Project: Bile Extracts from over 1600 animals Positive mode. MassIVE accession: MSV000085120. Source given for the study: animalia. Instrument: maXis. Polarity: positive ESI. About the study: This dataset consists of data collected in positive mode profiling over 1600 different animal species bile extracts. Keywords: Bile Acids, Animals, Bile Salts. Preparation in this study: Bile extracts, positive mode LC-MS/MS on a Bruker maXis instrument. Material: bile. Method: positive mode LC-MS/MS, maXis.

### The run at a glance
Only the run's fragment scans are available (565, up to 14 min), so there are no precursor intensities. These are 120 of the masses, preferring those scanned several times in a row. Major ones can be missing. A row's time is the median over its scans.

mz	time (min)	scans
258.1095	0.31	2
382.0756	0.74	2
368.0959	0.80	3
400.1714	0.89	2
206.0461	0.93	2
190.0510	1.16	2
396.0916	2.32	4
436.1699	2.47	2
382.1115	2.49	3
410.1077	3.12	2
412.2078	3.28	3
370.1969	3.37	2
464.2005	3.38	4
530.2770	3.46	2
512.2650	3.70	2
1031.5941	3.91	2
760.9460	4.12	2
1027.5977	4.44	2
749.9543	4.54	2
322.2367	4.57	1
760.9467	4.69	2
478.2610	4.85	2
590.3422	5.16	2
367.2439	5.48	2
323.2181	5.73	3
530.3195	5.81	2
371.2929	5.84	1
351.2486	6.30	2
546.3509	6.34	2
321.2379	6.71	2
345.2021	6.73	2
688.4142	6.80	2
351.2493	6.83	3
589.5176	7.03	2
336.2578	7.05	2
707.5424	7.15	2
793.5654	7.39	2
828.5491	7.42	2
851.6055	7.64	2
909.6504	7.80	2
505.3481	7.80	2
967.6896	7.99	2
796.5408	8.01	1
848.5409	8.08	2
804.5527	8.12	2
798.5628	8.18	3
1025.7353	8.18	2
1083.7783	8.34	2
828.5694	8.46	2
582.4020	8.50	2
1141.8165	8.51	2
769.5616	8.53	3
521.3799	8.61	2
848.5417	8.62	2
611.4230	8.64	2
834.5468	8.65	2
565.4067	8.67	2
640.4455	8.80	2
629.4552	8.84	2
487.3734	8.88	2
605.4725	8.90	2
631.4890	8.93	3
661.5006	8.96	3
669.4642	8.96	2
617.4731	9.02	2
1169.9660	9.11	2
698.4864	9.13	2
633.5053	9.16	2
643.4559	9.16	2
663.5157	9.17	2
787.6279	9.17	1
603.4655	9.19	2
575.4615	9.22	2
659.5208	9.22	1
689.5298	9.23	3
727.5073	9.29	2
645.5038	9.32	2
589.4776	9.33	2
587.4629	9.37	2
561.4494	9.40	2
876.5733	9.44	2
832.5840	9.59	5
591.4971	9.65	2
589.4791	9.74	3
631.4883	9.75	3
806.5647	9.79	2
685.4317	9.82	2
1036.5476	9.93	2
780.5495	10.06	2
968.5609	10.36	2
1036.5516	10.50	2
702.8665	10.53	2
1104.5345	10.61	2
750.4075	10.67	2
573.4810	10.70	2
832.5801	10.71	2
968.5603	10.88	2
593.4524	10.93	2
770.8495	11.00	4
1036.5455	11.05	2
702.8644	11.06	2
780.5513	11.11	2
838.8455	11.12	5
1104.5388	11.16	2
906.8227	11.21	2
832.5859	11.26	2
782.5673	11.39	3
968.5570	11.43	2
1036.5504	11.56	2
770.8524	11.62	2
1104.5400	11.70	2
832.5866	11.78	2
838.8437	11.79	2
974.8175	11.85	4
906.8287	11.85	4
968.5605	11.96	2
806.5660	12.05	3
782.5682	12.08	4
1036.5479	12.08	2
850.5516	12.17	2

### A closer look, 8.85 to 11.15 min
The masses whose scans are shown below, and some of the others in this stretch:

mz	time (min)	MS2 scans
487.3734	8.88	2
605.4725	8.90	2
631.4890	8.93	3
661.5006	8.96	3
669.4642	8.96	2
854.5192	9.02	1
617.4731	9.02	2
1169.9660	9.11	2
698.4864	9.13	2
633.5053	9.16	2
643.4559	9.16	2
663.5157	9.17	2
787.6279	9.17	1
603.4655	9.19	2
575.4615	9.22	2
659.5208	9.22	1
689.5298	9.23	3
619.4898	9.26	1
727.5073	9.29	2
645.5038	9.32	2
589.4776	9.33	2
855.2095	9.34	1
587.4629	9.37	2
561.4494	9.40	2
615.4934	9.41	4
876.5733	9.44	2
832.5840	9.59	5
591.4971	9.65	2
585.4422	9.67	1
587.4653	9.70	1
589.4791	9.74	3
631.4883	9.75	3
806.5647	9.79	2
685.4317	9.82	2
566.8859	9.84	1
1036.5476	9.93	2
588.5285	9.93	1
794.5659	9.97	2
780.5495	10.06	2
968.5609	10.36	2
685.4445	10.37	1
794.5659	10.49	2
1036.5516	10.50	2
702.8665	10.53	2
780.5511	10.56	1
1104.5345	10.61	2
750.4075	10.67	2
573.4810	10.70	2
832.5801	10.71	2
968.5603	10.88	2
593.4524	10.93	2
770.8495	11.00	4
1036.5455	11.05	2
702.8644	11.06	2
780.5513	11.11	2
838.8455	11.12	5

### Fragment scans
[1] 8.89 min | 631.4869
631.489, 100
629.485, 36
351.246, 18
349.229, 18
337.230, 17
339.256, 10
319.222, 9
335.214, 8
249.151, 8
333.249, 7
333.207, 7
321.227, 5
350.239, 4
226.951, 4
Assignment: Best ion formula, uncertain: C39H67O6+. A better scan would help confirm this.

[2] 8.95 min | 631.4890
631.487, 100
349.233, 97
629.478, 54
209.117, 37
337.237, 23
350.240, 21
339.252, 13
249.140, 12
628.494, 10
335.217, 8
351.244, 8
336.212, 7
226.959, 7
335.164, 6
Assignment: Candidate ion formulas, none certain: C34H67N2O8+ 0.11.

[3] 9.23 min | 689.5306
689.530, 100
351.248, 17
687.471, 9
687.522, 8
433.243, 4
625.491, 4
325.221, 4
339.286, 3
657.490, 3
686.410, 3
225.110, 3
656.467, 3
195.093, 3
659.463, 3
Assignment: Best ion formula, uncertain: C40H74NaO7+. A better scan would help confirm this.

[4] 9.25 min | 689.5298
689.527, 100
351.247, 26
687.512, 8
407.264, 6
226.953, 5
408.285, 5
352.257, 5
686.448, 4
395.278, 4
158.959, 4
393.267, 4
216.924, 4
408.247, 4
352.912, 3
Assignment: Best ion formula, uncertain: C40H74NaO7+. A better scan would help confirm this.

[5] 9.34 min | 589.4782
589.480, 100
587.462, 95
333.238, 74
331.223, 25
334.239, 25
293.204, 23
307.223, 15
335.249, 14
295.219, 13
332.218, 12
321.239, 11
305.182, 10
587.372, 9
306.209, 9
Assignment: Candidate ion formulas, none certain: C32H65N2O7+ 0.09.

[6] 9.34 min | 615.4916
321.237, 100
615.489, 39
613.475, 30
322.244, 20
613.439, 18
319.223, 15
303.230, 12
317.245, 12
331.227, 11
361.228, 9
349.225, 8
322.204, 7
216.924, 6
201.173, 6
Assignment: Best ion formula, uncertain: C37H68NaO5+. A better scan would help confirm this.

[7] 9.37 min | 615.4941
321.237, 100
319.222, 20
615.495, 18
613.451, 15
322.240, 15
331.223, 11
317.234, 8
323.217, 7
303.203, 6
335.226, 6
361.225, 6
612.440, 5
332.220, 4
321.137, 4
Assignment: Best ion formula, uncertain: C37H68NaO5+. A better scan would help confirm this. Much of the strong signal is not assigned to this ion.

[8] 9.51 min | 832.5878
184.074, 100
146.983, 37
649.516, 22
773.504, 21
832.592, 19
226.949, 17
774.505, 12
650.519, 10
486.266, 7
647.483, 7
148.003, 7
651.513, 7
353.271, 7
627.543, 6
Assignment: Best ion formula, uncertain: C46H84NNaO8P+. Likely class: Glycerophospholipids.
Peak assignments: 773.504 = C43H75NaO8P+ (C3H9N lost) | 774.505 = C42H74NNaO8P+ (C4H10 lost) | 832.592 = C46H84NNaO8P+ precursor

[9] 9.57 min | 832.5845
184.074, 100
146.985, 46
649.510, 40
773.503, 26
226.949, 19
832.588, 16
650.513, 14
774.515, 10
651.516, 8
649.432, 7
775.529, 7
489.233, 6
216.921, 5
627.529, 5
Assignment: Best ion formula, uncertain: C46H84NNaO8P+.
Peak assignments: 146.985 = C4H4O4P+ | 649.432 = C37H62O7P+ | 774.515 = C42H74NNaO8P+ (C4H10 lost) | 775.529 = C43H77NaO8P+ (C3H7N lost) | 832.588 = C46H84NNaO8P+ precursor

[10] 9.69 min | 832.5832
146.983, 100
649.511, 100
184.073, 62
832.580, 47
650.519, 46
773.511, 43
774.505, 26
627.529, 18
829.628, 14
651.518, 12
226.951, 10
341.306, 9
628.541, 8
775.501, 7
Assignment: Best ion formula, uncertain: C46H84NNaO8P+.
Peak assignments: 341.306 = C21H41O3+ | 773.511 = C43H75NaO8P+ (C3H9N lost) | 774.505 = C42H74NNaO8P+ (C4H10 lost) | 832.580 = C46H84NNaO8P+ precursor

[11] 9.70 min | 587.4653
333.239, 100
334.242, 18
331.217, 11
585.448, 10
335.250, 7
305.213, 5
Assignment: Best ion formula, uncertain: C35H64NaO5+.
Peak assignments: 333.239 = C19H34NaO3+

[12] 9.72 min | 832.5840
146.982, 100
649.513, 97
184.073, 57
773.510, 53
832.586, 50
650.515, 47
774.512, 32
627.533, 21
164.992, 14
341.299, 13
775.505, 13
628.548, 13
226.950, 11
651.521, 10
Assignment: Best ion formula, uncertain: C46H84NNaO8P+.
Peak assignments: 146.982 = C2H5NaO4P+ | 164.992 = C2H7NaO5P+ | 773.510 = C43H75NaO8P+ (C3H9N lost) | 774.512 = C42H74NNaO8P+ (C4H10 lost) | 832.586 = C46H84NNaO8P+ precursor

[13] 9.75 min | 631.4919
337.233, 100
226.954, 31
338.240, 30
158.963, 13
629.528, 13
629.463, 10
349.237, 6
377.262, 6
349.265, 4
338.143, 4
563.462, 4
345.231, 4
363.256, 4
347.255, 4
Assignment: Best ion formula, uncertain: C39H67O6+. A better scan would help confirm this. Much of the strong signal is not assigned to this ion.

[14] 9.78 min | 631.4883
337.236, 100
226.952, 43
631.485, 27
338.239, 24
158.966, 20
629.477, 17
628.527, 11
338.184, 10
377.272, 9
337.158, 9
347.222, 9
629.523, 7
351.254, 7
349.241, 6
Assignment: Best ion formula, uncertain: C39H67O6+. A better scan would help confirm this.

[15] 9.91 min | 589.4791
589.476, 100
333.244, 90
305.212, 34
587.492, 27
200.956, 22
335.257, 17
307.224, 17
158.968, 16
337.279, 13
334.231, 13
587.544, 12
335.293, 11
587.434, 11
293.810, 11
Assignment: Likely formula C35H66O5 ([M+Na]+, ion C35H66NaO5+). A better scan would help confirm this.
Peak assignments: 307.224 = C17H32NaO3+ | 333.244 = C19H34NaO3+ | 589.476 = C35H66NaO5+ precursor

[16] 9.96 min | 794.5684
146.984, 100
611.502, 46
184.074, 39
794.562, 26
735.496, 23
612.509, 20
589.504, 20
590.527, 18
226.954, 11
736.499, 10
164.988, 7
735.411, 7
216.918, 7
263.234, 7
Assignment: Likely formula C45H80NO8P ([M+H]+, ion C45H81NO8P+).
Peak assignments: 146.984 = C4H4O4P+ | 184.074 = C5H15NO4P+ | 612.509 = C36H71NO4P+ (C9H10O4 lost) | 735.496 = C42H72O8P+ (C3H9N lost)

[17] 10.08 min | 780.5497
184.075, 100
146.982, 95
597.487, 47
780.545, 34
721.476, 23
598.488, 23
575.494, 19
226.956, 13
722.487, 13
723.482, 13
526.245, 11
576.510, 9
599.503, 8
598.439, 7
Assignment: Best ion formula, uncertain: C42H80NNaO8P+.
Peak assignments: 146.982 = C2H5NaO4P+ | 721.476 = C39H71NaO8P+ (C3H9N lost) | 780.545 = C42H80NNaO8P+ precursor

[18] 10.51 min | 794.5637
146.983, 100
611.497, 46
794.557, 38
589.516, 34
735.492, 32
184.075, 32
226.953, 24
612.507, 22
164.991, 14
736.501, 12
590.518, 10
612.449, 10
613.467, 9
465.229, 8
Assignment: Best ion formula, uncertain: C45H81NO8P+.
Peak assignments: 735.492 = C42H72O8P+ (C3H9N lost) | 736.501 = C41H71NO8P+ (C4H10 lost)

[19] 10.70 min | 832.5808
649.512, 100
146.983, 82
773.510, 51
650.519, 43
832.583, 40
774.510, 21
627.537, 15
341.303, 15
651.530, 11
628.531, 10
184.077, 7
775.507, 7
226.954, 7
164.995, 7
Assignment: Best ion formula, uncertain: C46H84NNaO8P+. Likely class: Glycerophospholipids. A better scan would help confirm this.
Peak assignments: 184.077 = C12H10NO+ | 341.303 = C21H41O3+ | 773.510 = C43H75NaO8P+ (C3H9N lost) | 832.583 = C46H84NNaO8P+ precursor

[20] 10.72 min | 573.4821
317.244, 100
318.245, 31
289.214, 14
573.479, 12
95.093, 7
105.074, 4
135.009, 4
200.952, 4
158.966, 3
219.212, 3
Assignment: Likely formula C35H66O4 ([M+Na]+, ion C35H66NaO4+).
Possible structures for C35H66O4 [M+Na]+ (probability): C=CCCCCCCCC(OC(=O)CCCCCCCCCCCCCCC)C1CC(O)C(CCCCC)O1 (0.06) | C=CCCCCCCCC(O)C1CC(OC(=O)CCCCCCCCCCCCCCC)C(CCCCC)O1 (0.04) | none of these (0.90)
Peak assignments: 317.244 = C19H34NaO2+

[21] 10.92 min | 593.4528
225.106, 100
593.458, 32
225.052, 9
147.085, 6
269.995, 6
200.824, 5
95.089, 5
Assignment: Likely formula C37H62O4 ([M+Na]+, ion C37H62NaO4+). Much of the strong signal is not assigned to this ion.

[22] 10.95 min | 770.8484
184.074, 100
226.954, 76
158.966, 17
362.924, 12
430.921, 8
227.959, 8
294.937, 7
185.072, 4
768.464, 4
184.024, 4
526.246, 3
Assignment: Likely salt cluster ion.

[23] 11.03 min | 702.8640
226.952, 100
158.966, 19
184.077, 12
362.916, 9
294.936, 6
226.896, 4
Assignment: Likely salt cluster ion. A better scan would help confirm this.

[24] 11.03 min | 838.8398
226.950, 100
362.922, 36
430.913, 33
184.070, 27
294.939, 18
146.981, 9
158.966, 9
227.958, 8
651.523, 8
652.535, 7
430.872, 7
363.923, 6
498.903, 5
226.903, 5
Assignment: Likely salt cluster ion.

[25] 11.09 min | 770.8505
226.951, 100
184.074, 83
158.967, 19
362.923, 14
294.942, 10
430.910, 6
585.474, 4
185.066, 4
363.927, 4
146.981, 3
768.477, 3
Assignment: Likely salt cluster ion.

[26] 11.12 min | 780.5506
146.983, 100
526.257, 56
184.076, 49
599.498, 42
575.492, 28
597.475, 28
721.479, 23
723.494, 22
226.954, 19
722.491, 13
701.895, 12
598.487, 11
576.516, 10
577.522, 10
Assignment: Likely the lipid PC O-34:3;O (C42H80NO8P, [M+Na]+).
Peak assignments: 526.257 = C24H42NNaO8P+ | 721.479 = C39H71NaO8P+ (C3H9N lost) | 723.494 = C39H73NaO8P+ (C3H7N lost)

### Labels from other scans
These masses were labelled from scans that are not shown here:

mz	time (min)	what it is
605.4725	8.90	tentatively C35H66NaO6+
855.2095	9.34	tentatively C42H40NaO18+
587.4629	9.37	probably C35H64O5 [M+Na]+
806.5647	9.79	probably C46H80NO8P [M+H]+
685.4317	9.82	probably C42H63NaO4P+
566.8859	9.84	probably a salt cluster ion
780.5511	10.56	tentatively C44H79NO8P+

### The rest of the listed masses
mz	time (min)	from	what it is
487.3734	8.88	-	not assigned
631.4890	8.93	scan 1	tentatively C39H67O6+
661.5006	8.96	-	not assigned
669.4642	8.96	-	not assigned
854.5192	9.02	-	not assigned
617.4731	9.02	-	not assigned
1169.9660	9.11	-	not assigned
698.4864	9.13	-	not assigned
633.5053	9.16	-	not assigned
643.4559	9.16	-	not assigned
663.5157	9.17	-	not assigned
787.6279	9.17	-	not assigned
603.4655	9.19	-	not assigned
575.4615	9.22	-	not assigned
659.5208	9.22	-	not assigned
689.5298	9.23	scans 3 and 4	tentatively C40H74NaO7+
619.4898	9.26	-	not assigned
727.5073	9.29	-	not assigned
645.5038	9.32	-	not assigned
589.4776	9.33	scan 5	not assigned
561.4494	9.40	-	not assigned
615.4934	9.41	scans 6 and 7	tentatively C37H68NaO5+
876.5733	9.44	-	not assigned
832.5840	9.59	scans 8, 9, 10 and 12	tentatively C46H84NNaO8P+
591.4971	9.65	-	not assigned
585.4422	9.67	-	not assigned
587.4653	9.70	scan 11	tentatively C35H64NaO5+
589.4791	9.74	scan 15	probably C35H66O5 [M+Na]+
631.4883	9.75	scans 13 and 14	tentatively C39H67O6+ (the spectrum may be mixed)
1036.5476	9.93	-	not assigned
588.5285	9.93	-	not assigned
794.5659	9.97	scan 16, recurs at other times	probably C45H80NO8P [M+H]+ (perhaps background, or a peak's tail)
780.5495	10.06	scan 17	tentatively C42H80NNaO8P+
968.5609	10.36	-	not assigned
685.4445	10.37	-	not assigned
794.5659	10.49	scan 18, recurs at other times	tentatively C45H81NO8P+ (perhaps background, or a peak's tail)
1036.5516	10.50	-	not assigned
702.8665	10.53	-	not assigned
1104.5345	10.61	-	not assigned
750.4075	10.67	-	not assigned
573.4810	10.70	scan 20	probably C35H66O4 [M+Na]+
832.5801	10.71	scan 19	tentatively C46H84NNaO8P+
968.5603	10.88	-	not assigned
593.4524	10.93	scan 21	probably C37H62O4 [M+Na]+ (the spectrum may be mixed)
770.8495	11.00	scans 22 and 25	probably a salt cluster ion
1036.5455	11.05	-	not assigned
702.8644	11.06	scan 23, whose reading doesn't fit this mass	not assigned
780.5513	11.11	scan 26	likely PC O-34:3;O, C42H80NO8P [M+Na]+
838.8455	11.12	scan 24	probably a salt cluster ion